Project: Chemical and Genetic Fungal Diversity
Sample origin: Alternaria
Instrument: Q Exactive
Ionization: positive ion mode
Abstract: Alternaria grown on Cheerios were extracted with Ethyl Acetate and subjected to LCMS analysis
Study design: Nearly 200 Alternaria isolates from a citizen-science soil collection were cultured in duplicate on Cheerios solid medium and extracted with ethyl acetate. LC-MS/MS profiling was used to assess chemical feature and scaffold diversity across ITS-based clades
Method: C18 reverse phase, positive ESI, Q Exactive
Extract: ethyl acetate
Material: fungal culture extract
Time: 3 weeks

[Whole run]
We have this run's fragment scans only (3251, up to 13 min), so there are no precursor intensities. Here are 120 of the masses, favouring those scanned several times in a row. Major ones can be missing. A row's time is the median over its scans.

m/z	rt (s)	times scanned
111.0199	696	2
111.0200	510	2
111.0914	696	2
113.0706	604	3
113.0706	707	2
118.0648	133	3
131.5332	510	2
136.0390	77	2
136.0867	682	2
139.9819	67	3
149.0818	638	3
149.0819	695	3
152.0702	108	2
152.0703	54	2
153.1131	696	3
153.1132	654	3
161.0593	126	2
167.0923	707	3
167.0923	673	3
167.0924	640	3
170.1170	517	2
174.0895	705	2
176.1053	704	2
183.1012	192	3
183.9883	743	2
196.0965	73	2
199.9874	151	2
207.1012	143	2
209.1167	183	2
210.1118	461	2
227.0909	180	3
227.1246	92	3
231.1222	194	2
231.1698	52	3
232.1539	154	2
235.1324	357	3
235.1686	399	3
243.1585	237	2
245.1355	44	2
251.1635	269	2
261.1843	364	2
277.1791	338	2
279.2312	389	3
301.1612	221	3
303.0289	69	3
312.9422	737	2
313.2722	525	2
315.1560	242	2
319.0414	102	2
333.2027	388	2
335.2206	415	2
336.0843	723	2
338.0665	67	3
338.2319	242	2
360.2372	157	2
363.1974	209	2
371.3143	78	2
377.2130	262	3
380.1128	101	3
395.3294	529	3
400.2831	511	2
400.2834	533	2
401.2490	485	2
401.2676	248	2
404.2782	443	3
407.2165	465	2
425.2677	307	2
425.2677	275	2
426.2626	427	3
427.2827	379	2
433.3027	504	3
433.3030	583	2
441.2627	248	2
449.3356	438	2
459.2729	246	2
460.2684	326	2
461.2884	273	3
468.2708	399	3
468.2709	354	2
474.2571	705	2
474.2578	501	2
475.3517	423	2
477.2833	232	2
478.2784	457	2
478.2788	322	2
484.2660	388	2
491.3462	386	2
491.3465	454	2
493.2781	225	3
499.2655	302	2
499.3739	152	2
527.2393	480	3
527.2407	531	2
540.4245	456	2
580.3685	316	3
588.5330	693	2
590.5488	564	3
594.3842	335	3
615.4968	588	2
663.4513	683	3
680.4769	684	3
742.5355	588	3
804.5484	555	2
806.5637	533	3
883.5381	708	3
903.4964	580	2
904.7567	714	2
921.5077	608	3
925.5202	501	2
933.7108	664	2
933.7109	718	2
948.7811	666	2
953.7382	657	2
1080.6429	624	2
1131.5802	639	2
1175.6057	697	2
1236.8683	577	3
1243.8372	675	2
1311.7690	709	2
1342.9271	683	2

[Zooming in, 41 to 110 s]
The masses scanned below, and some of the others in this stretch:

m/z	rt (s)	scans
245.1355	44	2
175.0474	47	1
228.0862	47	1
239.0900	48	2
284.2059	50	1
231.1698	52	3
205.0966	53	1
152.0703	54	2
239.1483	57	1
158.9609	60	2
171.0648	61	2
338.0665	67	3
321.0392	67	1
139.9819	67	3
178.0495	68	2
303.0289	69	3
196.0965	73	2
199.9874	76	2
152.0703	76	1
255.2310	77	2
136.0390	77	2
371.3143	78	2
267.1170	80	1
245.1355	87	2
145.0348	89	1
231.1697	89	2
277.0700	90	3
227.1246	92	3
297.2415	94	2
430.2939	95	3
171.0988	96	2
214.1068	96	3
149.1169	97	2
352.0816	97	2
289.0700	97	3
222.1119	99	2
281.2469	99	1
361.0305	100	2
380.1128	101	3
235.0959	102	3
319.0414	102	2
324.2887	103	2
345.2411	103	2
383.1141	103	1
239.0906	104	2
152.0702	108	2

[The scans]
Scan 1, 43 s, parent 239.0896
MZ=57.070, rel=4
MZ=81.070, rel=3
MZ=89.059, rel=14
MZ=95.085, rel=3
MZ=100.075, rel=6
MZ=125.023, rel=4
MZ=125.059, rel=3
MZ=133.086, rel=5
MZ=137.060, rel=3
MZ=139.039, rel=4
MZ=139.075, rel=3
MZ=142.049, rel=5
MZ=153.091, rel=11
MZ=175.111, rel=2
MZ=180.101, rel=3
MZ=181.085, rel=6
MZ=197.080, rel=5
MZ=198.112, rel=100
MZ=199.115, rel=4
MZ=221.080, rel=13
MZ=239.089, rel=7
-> C12H15O5+; most likely C12H14O5 as [M+H]+. No structure assigned. Much of the strong signal is not assigned to this ion.

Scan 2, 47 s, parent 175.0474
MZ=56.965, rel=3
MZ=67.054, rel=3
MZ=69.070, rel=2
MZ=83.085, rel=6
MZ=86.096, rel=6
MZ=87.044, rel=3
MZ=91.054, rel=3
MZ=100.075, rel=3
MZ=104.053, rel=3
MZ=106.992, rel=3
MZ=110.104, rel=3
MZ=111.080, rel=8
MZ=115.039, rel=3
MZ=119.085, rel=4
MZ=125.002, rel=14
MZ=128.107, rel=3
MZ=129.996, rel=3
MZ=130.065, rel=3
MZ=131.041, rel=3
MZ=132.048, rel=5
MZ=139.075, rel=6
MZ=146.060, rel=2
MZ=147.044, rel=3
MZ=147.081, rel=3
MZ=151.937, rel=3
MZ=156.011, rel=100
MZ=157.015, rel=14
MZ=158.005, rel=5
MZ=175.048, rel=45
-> No confident match or formula.

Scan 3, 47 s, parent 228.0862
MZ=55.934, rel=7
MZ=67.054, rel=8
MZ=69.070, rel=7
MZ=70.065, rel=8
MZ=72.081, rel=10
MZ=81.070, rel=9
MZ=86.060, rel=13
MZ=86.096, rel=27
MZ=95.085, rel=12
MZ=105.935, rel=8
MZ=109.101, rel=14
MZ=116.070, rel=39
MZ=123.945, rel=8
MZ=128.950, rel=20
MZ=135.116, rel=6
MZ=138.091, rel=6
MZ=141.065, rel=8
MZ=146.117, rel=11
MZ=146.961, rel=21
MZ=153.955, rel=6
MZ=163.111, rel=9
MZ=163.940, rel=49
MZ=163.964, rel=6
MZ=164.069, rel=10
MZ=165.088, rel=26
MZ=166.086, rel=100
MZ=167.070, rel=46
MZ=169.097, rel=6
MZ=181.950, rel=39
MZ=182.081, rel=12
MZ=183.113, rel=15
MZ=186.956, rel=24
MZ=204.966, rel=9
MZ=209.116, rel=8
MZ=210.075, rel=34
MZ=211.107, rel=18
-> C10H14NO5+; most likely C10H13NO5 as [M+H]+. No structure assigned. Confidence 0.79.
Assigned peaks:
67.054 C5H7+ loss of C5H7NO5
69.070 C5H9+ loss of C5H5NO5
70.065 C4H8N+ loss of C6H6O5
72.081 C4H10N+ loss of C6H4O5
81.070 C6H9+ loss of C4H5NO5
86.060 C4H8NO+ loss of C6H6O4
95.085 C7H11+ loss of C3H3NO5
109.101 C8H13+ loss of C2HNO5
116.070 C5H10NO2+ loss of C5H4O3
138.091 C8H12NO+ loss of C2H2O4
164.069 C9H10NO2+ loss of CH2O2 + H2O
166.086 C9H12NO2+ loss of CH2O3
167.070 C9H11O3+ loss of CH3NO2
182.081 C9H12NO3+ loss of CH2O2
210.075 C10H12NO4+ loss of H2O

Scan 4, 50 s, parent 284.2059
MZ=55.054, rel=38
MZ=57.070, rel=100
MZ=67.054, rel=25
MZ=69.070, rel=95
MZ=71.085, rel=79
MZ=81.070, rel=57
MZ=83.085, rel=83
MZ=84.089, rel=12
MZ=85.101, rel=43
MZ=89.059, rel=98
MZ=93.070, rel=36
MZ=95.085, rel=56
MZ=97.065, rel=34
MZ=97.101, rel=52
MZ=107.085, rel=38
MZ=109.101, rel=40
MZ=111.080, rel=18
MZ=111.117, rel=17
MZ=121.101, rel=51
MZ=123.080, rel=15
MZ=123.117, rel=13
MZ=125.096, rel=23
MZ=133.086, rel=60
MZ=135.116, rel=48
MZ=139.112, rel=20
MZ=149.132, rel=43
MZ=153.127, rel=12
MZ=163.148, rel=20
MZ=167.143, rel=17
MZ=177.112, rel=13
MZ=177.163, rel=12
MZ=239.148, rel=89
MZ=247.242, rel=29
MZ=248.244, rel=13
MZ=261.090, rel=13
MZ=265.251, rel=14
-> C12H30NO6+; most likely C12H26O6 as [M+NH4]+. No structure assigned. Confidence 0.85.
Assigned peaks:
55.054 C4H7+
57.070 C4H9+
67.054 C5H7+
69.070 C5H9+
71.085 C5H11+
81.070 C6H9+
83.085 C6H11+
85.101 C6H13+
89.059 C4H9O2+
93.070 C7H9+
95.085 C7H11+
97.065 C6H9O+
97.101 C7H13+
107.085 C8H11+
109.101 C8H13+
111.080 C7H11O+
111.117 C8H15+
121.101 C9H13+
123.080 C8H11O+
123.117 C9H15+
125.096 C8H13O+
133.086 C6H13O3+
135.116 C10H15+
139.112 C9H15O+
149.132 C11H17+
153.127 C10H17O+
167.143 C11H19O+
239.148 C10H23O6+ loss of C2H7N
Candidates for C12H26O6 [M+NH4]+, with the chance of each:
3,6,9,12,15-Pentaoxaheptadecan-1-ol, CCOCCOCCOCCOCCOCCO 10%
not listed 90%

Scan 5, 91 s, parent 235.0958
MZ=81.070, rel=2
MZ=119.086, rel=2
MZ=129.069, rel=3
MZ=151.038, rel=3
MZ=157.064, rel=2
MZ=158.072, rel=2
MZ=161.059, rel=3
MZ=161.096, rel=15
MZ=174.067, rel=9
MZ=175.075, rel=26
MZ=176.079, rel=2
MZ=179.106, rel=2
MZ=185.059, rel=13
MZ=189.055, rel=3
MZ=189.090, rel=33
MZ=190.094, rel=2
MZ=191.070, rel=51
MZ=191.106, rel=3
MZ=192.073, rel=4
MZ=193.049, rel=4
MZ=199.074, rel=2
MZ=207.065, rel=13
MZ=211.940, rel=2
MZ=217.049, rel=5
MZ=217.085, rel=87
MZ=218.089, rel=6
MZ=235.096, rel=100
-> C13H15O4+; most likely C13H14O4 as [M+H]+. No structure assigned. Confidence 0.83.
Assigned peaks:
161.096 C11H13O+ loss of C2H2O3
174.067 C11H10O2+•
175.075 C11H11O2+ loss of C2H4O2
185.059 C12H9O2+
189.090 C12H13O2+ loss of CH2O2
191.070 C11H11O3+ loss of C2H4O
193.049 C10H9O4+ loss of C3H6
207.065 C11H11O4+ loss of C2H4
217.085 C13H13O3+ loss of H2O
235.096 C13H15O4+ precursor

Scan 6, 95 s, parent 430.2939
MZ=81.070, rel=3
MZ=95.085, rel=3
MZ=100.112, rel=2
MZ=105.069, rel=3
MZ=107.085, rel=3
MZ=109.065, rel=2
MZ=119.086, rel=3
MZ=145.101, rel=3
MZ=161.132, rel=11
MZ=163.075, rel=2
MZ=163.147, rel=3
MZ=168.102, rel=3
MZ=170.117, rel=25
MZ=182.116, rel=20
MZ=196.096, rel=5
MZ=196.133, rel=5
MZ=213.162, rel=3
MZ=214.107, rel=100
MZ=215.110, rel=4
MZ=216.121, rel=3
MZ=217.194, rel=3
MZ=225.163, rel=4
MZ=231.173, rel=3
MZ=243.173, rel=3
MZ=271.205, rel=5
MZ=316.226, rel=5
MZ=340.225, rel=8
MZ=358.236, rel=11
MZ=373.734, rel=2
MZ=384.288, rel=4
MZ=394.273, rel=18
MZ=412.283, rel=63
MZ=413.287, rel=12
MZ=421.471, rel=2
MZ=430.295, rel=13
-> C26H39NO4, [M+H]+, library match (level 2). SMILES CCC(C)c1c(O)c(C(=O)C2C3C(C)CC(C)CC3C=CC2C2(C)OC2C)c(O)n1C.
Assigned peaks:
81.070 C6H9+
95.085 C7H11+
100.112 C6H14N+
105.069 C8H9+
107.085 C8H11+
119.086 C9H11+
145.101 C11H13+
161.132 C12H17+
163.147 C12H19+
168.102 C9H14NO2+ (piece *c1c(O)c(C(C)CC)n(C)c1O)
170.117 C9H16NO2+ (piece *c1c(O)c(C(C)CC)n(C)c1O)
182.116 C10H16NO2+
196.096 C10H14NO3+ (piece *C(=O)c1c(O)c(C(C)CC)n(C)c1O)
196.133 C11H18NO2+
213.162 C16H21+
214.107 C10H16NO4+
217.194 C16H25+
225.163 C17H21+
243.173 C17H23O+ loss of C9H17NO3
316.226 C20H30NO2+ loss of C6H10O2
340.225 C22H30NO2+ loss of C4H10O2
358.236 C22H32NO3+ (piece *C1C=CC2CC(C)CC(C)C2C1C(=O)c1c(O)c(C(C)CC)n(C)c1O)
384.288 C25H38NO2+ loss of CH2O2
394.273 C26H36NO2+ loss of 2 H2O
412.283 C26H38NO3+ loss of H2O
430.295 C26H40NO4+ precursor

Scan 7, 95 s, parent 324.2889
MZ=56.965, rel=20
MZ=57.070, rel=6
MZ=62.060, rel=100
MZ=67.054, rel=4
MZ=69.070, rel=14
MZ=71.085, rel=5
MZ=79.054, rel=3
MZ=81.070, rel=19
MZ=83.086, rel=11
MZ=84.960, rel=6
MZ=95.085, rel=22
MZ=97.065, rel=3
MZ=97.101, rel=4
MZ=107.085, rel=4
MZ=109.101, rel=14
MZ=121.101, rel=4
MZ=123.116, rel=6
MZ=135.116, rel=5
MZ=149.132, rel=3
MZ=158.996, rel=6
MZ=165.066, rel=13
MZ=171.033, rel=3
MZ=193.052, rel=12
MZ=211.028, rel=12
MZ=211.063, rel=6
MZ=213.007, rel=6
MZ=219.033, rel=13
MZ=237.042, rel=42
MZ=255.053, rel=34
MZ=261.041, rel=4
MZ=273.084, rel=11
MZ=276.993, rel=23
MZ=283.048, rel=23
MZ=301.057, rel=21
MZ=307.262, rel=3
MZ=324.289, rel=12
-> [M+H]+ of NAE 18:2, C20H37NO2 (rule-based lipid annotation).
Assigned peaks:
57.070 C4H9+
62.060 C2H8NO+
69.070 C5H9+
71.085 C5H11+
81.070 C6H9+
83.086 C6H11+
95.085 C7H11+
97.101 C7H13+
107.085 C8H11+
109.101 C8H13+
121.101 C9H13+
123.116 C9H15+
135.116 C10H15+ loss of C10H23NO2
324.289 C20H38NO2+ precursor

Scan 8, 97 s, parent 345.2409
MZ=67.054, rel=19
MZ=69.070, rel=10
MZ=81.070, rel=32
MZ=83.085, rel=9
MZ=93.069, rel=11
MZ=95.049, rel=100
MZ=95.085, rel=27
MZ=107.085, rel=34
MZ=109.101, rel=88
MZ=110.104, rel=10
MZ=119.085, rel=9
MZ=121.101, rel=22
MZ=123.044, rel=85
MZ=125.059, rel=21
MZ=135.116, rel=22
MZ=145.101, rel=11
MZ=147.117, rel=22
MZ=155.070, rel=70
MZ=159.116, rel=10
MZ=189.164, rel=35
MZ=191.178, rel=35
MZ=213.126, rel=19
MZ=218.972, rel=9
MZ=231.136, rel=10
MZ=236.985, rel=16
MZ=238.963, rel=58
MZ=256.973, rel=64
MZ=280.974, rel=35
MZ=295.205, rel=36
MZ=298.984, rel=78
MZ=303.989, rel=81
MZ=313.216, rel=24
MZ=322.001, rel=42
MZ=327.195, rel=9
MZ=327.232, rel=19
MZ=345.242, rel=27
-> Composition C22H33O3+; not identified further. Confidence 1.00. Class: Prenol lipids.
Assigned peaks:
67.054 C5H7+
69.070 C5H9+
81.070 C6H9+
83.085 C6H11+
93.069 C7H9+
95.049 C6H7O+
95.085 C7H11+
107.085 C8H11+
109.101 C8H13+
119.085 C9H11+
121.101 C9H13+
123.044 C7H7O2+
125.059 C7H9O2+
135.116 C10H15+
145.101 C11H13+
147.117 C11H15+ loss of C11H18O3
155.070 C8H11O3+ loss of C14H22
159.116 C12H15+ loss of C10H18O3
189.164 C14H21+ loss of C8H12O3
191.178 C14H23+ loss of C8H10O3
213.126 C15H17O+ loss of C7H16O2
295.205 C21H27O+
313.216 C21H29O2+ loss of CH4O
327.232 C22H31O2+ loss of H2O
345.242 C22H33O3+ precursor

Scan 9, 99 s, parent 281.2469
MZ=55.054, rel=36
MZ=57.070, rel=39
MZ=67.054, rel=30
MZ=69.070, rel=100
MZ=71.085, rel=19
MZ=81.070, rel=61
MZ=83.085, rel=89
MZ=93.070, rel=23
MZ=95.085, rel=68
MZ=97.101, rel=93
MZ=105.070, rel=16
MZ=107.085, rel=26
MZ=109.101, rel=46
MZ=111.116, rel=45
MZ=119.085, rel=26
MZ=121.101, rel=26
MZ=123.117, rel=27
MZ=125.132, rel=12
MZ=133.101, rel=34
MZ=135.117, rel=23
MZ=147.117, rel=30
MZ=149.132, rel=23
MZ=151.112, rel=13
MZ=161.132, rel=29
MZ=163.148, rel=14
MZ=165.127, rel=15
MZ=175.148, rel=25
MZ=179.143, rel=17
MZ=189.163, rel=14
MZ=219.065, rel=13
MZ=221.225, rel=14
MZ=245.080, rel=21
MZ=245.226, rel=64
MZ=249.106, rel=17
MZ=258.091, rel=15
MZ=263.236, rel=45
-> Composition C18H33O2+; not identified further. Confidence 1.00. Class: Fatty Acyls.
Assigned peaks:
55.054 C4H7+
57.070 C4H9+
67.054 C5H7+
69.070 C5H9+
71.085 C5H11+
81.070 C6H9+
83.085 C6H11+ loss of C12H22O2
93.070 C7H9+ loss of C11H24O2
95.085 C7H11+ loss of C11H22O2
97.101 C7H13+ loss of C11H20O2
105.070 C8H9+
107.085 C8H11+ loss of C10H22O2
109.101 C8H13+ loss of C10H20O2
111.116 C8H15+ loss of C10H18O2
119.085 C9H11+
121.101 C9H13+ loss of C9H20O2
123.117 C9H15+ loss of C9H18O2
125.132 C9H17+ loss of C9H16O2
133.101 C10H13+
135.117 C10H15+ loss of C8H18O2
147.117 C11H15+
149.132 C11H17+ loss of C7H16O2
151.112 C10H15O+ loss of C8H18O
163.148 C12H19+ loss of C6H14O2
165.127 C11H17O+ loss of C7H16O
179.143 C12H19O+ loss of C6H14O
221.225 C16H29+ loss of C2H4O2
245.226 C18H29+ loss of 2 H2O
263.236 C18H31O+ loss of H2O

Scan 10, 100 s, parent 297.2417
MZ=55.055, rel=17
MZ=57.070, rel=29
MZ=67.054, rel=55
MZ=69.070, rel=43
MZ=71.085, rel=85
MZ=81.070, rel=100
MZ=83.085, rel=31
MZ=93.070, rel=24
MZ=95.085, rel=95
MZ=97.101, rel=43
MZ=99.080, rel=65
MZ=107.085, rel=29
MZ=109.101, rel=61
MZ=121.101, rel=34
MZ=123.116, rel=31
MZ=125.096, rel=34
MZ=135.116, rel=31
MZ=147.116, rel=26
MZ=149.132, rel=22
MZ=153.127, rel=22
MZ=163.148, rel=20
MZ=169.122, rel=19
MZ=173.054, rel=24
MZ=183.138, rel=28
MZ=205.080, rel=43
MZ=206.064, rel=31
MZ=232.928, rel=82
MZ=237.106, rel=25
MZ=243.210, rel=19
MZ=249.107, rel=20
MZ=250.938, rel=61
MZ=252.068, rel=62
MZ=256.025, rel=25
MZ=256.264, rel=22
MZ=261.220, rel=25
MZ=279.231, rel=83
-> Composition C18H33O3+; not identified further. Confidence 1.00.
Assigned peaks:
55.055 C4H7+
57.070 C4H9+
67.054 C5H7+
69.070 C5H9+
71.085 C5H11+
81.070 C6H9+
83.085 C6H11+
93.070 C7H9+
95.085 C7H11+
97.101 C7H13+
99.080 C6H11O+ loss of C12H22O2
107.085 C8H11+ loss of C10H22O3
109.101 C8H13+ loss of C10H20O3
121.101 C9H13+ loss of C9H20O3
123.116 C9H15+ loss of C9H18O3
125.096 C8H13O+ loss of C10H20O2
135.116 C10H15+ loss of C8H18O3
147.116 C11H15+
149.132 C11H17+ loss of C7H16O3
153.127 C10H17O+ loss of C8H16O2
163.148 C12H19+ loss of C6H14O3
169.122 C10H17O2+ loss of C8H16O
183.138 C11H19O2+ loss of C7H14O
243.210 C18H27+ loss of 3 H2O
261.220 C18H29O+ loss of 2 H2O
279.231 C18H31O2+ loss of H2O

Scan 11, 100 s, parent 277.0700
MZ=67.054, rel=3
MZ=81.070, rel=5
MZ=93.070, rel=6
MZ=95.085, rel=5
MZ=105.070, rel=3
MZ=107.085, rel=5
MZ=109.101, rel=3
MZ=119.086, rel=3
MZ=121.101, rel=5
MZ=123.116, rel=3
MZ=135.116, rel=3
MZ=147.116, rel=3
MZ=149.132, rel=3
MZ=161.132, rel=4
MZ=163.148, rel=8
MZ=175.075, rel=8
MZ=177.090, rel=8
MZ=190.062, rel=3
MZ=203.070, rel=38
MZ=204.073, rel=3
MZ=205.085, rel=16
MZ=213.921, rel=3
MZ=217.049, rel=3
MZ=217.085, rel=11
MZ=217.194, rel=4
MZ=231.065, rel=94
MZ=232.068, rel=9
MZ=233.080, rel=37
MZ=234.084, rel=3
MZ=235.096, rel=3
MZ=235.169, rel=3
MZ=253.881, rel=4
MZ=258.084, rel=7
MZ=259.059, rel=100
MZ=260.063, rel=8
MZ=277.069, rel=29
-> C14H13O6+; most likely C14H12O6 as [M+H]+. No structure assigned. Confidence 0.96.
Assigned peaks:
81.070 C6H9+ loss of C8H4O6
93.070 C7H9+ loss of C7H4O6
175.075 C11H11O2+ loss of C3H2O4
177.090 C11H13O2+ loss of C3O4
203.070 C12H11O3+ loss of C2H2O3
205.085 C12H13O3+ loss of C2O3
231.065 C13H11O4+ loss of CH2O2
233.080 C13H13O4+ loss of CO2
259.059 C14H11O5+ loss of H2O
277.069 C14H13O6+ precursor

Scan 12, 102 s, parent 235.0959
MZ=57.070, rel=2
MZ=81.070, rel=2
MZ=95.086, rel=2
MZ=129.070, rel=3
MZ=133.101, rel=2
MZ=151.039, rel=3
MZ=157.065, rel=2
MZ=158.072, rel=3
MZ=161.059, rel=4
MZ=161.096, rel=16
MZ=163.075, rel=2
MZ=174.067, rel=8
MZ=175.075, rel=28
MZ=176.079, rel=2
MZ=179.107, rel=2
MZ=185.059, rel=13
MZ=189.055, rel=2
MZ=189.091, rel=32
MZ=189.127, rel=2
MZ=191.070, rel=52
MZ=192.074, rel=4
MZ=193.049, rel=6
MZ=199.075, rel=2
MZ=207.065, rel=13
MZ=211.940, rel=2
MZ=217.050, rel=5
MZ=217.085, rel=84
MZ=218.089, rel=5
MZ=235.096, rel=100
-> C13H15O4+; most likely C13H14O4 as [M+H]+. No structure assigned. Confidence 0.83.
Assigned peaks:
161.059 C10H9O2+ loss of C3H6O2
161.096 C11H13O+ loss of C2H2O3
174.067 C11H10O2+•
175.075 C11H11O2+ loss of C2H4O2
185.059 C12H9O2+
189.091 C12H13O2+ loss of CH2O2
191.070 C11H11O3+ loss of C2H4O
193.049 C10H9O4+ loss of C3H6
207.065 C11H11O4+ loss of C2H4
217.085 C13H13O3+ loss of H2O
235.096 C13H15O4+ precursor

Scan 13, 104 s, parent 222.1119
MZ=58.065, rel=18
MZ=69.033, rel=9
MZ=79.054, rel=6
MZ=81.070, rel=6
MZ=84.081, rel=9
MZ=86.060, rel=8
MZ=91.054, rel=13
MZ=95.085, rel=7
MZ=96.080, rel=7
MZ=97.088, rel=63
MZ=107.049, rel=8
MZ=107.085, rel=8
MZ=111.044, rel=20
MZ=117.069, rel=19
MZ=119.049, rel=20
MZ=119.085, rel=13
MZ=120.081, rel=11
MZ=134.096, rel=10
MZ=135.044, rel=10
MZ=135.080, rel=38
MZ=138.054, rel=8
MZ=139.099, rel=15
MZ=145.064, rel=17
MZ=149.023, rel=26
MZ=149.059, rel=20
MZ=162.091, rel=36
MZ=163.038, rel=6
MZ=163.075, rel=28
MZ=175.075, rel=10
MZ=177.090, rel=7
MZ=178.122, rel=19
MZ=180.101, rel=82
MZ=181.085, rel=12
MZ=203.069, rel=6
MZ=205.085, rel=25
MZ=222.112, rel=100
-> Composition C12H16NO3+; not identified further. Confidence 0.98.
Assigned peaks:
58.065 C3H8N+ loss of C9H8O3
69.033 C4H5O+ loss of C8H11NO2
79.054 C6H7+ loss of C6H9NO3
81.070 C6H9+ loss of C6H7NO3
84.081 C5H10N+ loss of C7H6O3
86.060 C4H8NO+ loss of C8H8O2
91.054 C7H7+ loss of C5H9NO3
95.085 C7H11+ loss of C5H5NO3
96.080 C6H10N+ loss of C6H6O3
107.049 C7H7O+ loss of C5H9NO2
107.085 C8H11+ loss of C4H5NO3
111.044 C6H7O2+ loss of C6H9NO
117.069 C9H9+ loss of C3H7NO3
119.049 C8H7O+ loss of C4H9NO2
119.085 C9H11+ loss of C3H5NO3
120.081 C8H10N+ loss of C4H6O3
134.096 C9H12N+ loss of C3H4O3
135.044 C8H7O2+ loss of C4H9NO
135.080 C9H11O+ loss of C3H5NO2
138.054 C7H8NO2+ loss of C5H8O
145.064 C10H9O+ loss of C2H7NO2
149.023 C8H5O3+ loss of C4H11N
149.059 C9H9O2+ loss of C3H7NO
162.091 C10H12NO+ loss of C2H4O2
163.038 C9H7O3+ loss of C3H9N
163.075 C10H11O2+ loss of C2H5NO
175.075 C11H11O2+ loss of CH5NO
177.090 C11H13O2+ loss of CH3NO
178.122 C11H16NO+ loss of CO2
180.101 C10H14NO2+ loss of C2H2O
181.085 C10H13O3+ loss of C2H3N
205.085 C12H13O3+ loss of NH3
222.112 C12H16NO3+ precursor

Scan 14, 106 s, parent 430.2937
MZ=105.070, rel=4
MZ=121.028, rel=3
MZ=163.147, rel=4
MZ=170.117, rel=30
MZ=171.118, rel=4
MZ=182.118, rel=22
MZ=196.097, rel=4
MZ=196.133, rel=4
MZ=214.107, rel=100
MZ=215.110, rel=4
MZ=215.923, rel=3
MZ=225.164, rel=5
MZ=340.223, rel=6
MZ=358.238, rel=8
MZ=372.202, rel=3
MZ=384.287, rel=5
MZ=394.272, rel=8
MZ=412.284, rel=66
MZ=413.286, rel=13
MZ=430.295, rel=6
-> [M+H]+ of C26H39NO4; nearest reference CCC(C)c1c(O)c(C(=O)C2C3C(C)CC(C)CC3C=CC2C2(C)OC2C)c(O)n1C, or a close isomer.
Assigned peaks:
105.070 C8H9+
163.147 C12H19+
170.117 C9H16NO2+
182.118 C10H16NO2+
196.097 C10H14NO3+
196.133 C11H18NO2+
214.107 C10H16NO4+
394.272 C26H36NO2+ loss of 2 H2O
412.284 C26H38NO3+ loss of H2O
430.295 C26H40NO4+ precursor

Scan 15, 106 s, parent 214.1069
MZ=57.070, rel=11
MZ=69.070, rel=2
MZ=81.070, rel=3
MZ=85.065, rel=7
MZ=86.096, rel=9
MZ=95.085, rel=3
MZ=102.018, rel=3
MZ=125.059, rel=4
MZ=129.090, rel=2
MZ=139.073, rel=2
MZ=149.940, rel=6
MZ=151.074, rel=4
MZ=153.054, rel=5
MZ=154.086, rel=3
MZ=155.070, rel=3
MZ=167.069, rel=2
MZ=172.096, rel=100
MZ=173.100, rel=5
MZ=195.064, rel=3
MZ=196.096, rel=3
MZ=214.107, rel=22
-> Composition C10H16NO4+; not identified further. Confidence 1.00.
Assigned peaks:
57.070 C4H9+ loss of C6H7NO4
85.065 C5H9O+ loss of C5H7NO3
86.096 C5H12N+ loss of C5H4O4
153.054 C8H9O3+ loss of C2H7NO
172.096 C8H14NO3+ loss of C2H2O
214.107 C10H16NO4+ precursor

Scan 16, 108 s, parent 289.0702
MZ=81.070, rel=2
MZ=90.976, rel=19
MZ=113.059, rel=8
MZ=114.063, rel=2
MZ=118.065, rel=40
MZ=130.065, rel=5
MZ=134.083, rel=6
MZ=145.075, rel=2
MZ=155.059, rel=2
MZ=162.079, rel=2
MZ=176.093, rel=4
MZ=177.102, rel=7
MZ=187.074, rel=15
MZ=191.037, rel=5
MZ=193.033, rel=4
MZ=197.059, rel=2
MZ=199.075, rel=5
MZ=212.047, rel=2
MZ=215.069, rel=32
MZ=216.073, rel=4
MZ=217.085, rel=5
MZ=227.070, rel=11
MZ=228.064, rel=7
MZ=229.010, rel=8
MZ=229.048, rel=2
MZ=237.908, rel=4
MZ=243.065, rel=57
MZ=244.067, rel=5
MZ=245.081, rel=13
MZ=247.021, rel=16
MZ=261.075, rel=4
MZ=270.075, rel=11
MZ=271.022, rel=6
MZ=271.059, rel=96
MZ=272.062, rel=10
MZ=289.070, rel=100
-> C15H13O6+; most likely C15H12O6 as [M+H]+. No structure assigned. Confidence 0.98.
Assigned peaks:
187.074 C12H11O2+ loss of C3H2O4
199.075 C13H11O2+ loss of C2H2O4
215.069 C13H11O3+ loss of C2H2O3
217.085 C13H13O3+ loss of C2O3
227.070 C14H11O3+ loss of CH2O3
243.065 C14H11O4+ loss of CH2O2
245.081 C14H13O4+ loss of CO2
261.075 C14H13O5+ loss of CO
271.059 C15H11O5+ loss of H2O
289.070 C15H13O6+ precursor
Candidates for C15H12O6 [M+H]+, with the chance of each:
Dehydroaltenusin, COc1cc(O)c2c(c1)C1=CC(=O)C(O)=CC1(C)OC2=O 8%
Alterlactone, COc1cc(O)c2c(c1)-c1cc(O)c(O)cc1COC2=O 7%
COc1cc(O)c2c(c1)C1(C=C(O)C(=O)C=C1C)OC2=O 5%
not listed 80%

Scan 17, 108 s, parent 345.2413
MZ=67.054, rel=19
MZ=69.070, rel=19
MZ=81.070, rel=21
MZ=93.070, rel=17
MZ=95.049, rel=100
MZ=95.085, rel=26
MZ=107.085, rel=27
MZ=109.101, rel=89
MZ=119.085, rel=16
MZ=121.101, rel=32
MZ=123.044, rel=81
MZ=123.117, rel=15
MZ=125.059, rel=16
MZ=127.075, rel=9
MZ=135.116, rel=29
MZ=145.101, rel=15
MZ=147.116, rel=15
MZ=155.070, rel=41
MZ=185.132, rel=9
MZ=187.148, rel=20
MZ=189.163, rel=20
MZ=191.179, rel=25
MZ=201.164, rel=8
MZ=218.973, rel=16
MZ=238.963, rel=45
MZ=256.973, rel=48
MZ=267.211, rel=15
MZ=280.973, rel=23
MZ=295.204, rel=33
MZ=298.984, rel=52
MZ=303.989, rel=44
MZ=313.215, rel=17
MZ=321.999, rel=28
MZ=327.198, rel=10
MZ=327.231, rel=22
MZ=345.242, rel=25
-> Composition C22H33O3+; not identified further. Confidence 1.00. Class: Prenol lipids.
Assigned peaks:
67.054 C5H7+
69.070 C5H9+
81.070 C6H9+
93.070 C7H9+
95.049 C6H7O+
95.085 C7H11+
107.085 C8H11+
109.101 C8H13+
119.085 C9H11+
121.101 C9H13+
123.044 C7H7O2+
123.117 C9H15+
125.059 C7H9O2+
127.075 C7H11O2+
135.116 C10H15+
145.101 C11H13+
147.116 C11H15+ loss of C11H18O3
155.070 C8H11O3+ loss of C14H22
185.132 C14H17+ loss of C8H16O3
187.148 C14H19+ loss of C8H14O3
189.163 C14H21+ loss of C8H12O3
191.179 C14H23+ loss of C8H10O3
201.164 C15H21+ loss of C7H12O3
267.211 C20H27+ loss of C2H6O3
295.204 C21H27O+
313.215 C21H29O2+ loss of CH4O
327.231 C22H31O2+ loss of H2O
345.242 C22H33O3+ precursor

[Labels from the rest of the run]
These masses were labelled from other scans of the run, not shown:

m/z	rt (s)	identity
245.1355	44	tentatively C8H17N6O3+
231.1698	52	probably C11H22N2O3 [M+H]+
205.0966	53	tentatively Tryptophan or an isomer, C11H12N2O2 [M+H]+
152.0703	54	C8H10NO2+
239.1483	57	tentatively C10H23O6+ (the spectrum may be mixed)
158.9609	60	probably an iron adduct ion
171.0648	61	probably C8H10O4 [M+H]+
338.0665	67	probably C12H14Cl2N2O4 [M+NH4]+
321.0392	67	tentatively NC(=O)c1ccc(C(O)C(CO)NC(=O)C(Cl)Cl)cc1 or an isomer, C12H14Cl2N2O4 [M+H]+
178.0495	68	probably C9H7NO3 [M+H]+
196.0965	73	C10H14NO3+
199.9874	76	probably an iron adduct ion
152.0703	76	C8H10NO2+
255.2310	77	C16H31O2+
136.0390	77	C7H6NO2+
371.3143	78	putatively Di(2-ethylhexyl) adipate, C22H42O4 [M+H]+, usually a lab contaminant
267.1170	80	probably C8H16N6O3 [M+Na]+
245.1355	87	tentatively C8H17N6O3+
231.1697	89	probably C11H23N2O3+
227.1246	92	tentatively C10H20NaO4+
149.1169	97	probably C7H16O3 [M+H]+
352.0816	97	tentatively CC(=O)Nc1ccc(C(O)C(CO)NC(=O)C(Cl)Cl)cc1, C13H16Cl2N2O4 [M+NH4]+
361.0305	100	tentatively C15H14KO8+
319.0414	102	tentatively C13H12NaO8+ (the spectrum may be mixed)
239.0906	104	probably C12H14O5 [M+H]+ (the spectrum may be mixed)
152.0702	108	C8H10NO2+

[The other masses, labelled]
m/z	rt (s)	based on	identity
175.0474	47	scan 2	unlabelled
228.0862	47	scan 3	probably C10H13NO5 [M+H]+
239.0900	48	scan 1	probably C12H14O5 [M+H]+ (the spectrum may be mixed)
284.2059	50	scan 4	probably C12H26O6 [M+NH4]+
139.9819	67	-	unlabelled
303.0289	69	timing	probably [M+H-H2O]+ of the molecule that gives 321.0392 (tentatively NC(=O)c1ccc(C(O)C(CO)NC(=O)C(Cl)Cl)cc1 or an isomer)
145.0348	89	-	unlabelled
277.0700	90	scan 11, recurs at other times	probably C14H12O6 [M+H]+ (perhaps background, or a peak's tail)
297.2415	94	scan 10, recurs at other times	C18H33O3+ (perhaps background, or a peak's tail)
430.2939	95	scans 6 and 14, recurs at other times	putatively CCC(C)c1c(O)c(C(=O)C2C3C(C)CC(C)CC3C=CC2C2(C)OC2C)c(O)n1C, C26H39NO4 [M+H]+ (perhaps background, or a peak's tail)
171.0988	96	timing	probably [M+Na]+ of the molecule that gives 149.1169 (C7H16O3)
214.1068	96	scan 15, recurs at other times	C10H16NO4+ (perhaps background, or a peak's tail)
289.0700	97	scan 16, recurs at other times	probably C15H12O6 [M+H]+ (perhaps background, or a peak's tail)
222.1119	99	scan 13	C12H16NO3+
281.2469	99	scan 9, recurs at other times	C18H33O2+ (perhaps background, or a peak's tail)
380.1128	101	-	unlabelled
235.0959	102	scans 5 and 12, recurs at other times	probably C13H14O4 [M+H]+ (perhaps background, or a peak's tail)
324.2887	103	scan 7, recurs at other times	NAE 18:2, C20H37NO2 [M+H]+ (perhaps background, or a peak's tail)
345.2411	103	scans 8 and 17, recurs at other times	C22H33O3+ (perhaps background, or a peak's tail)
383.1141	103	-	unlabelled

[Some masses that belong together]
- At 67 s, 2 masses probably come from one molecule, tentatively NC(=O)c1ccc(C(O)C(CO)NC(=O)C(Cl)Cl)cc1 or an isomer (C12H14Cl2N2O4): 321.0392 [M+H]+ and 303.0289 [M+H-H2O]+.
- At 97 s, 2 masses probably come from one molecule, C7H16O3: 149.1169 [M+H]+ and 171.0988 [M+Na]+.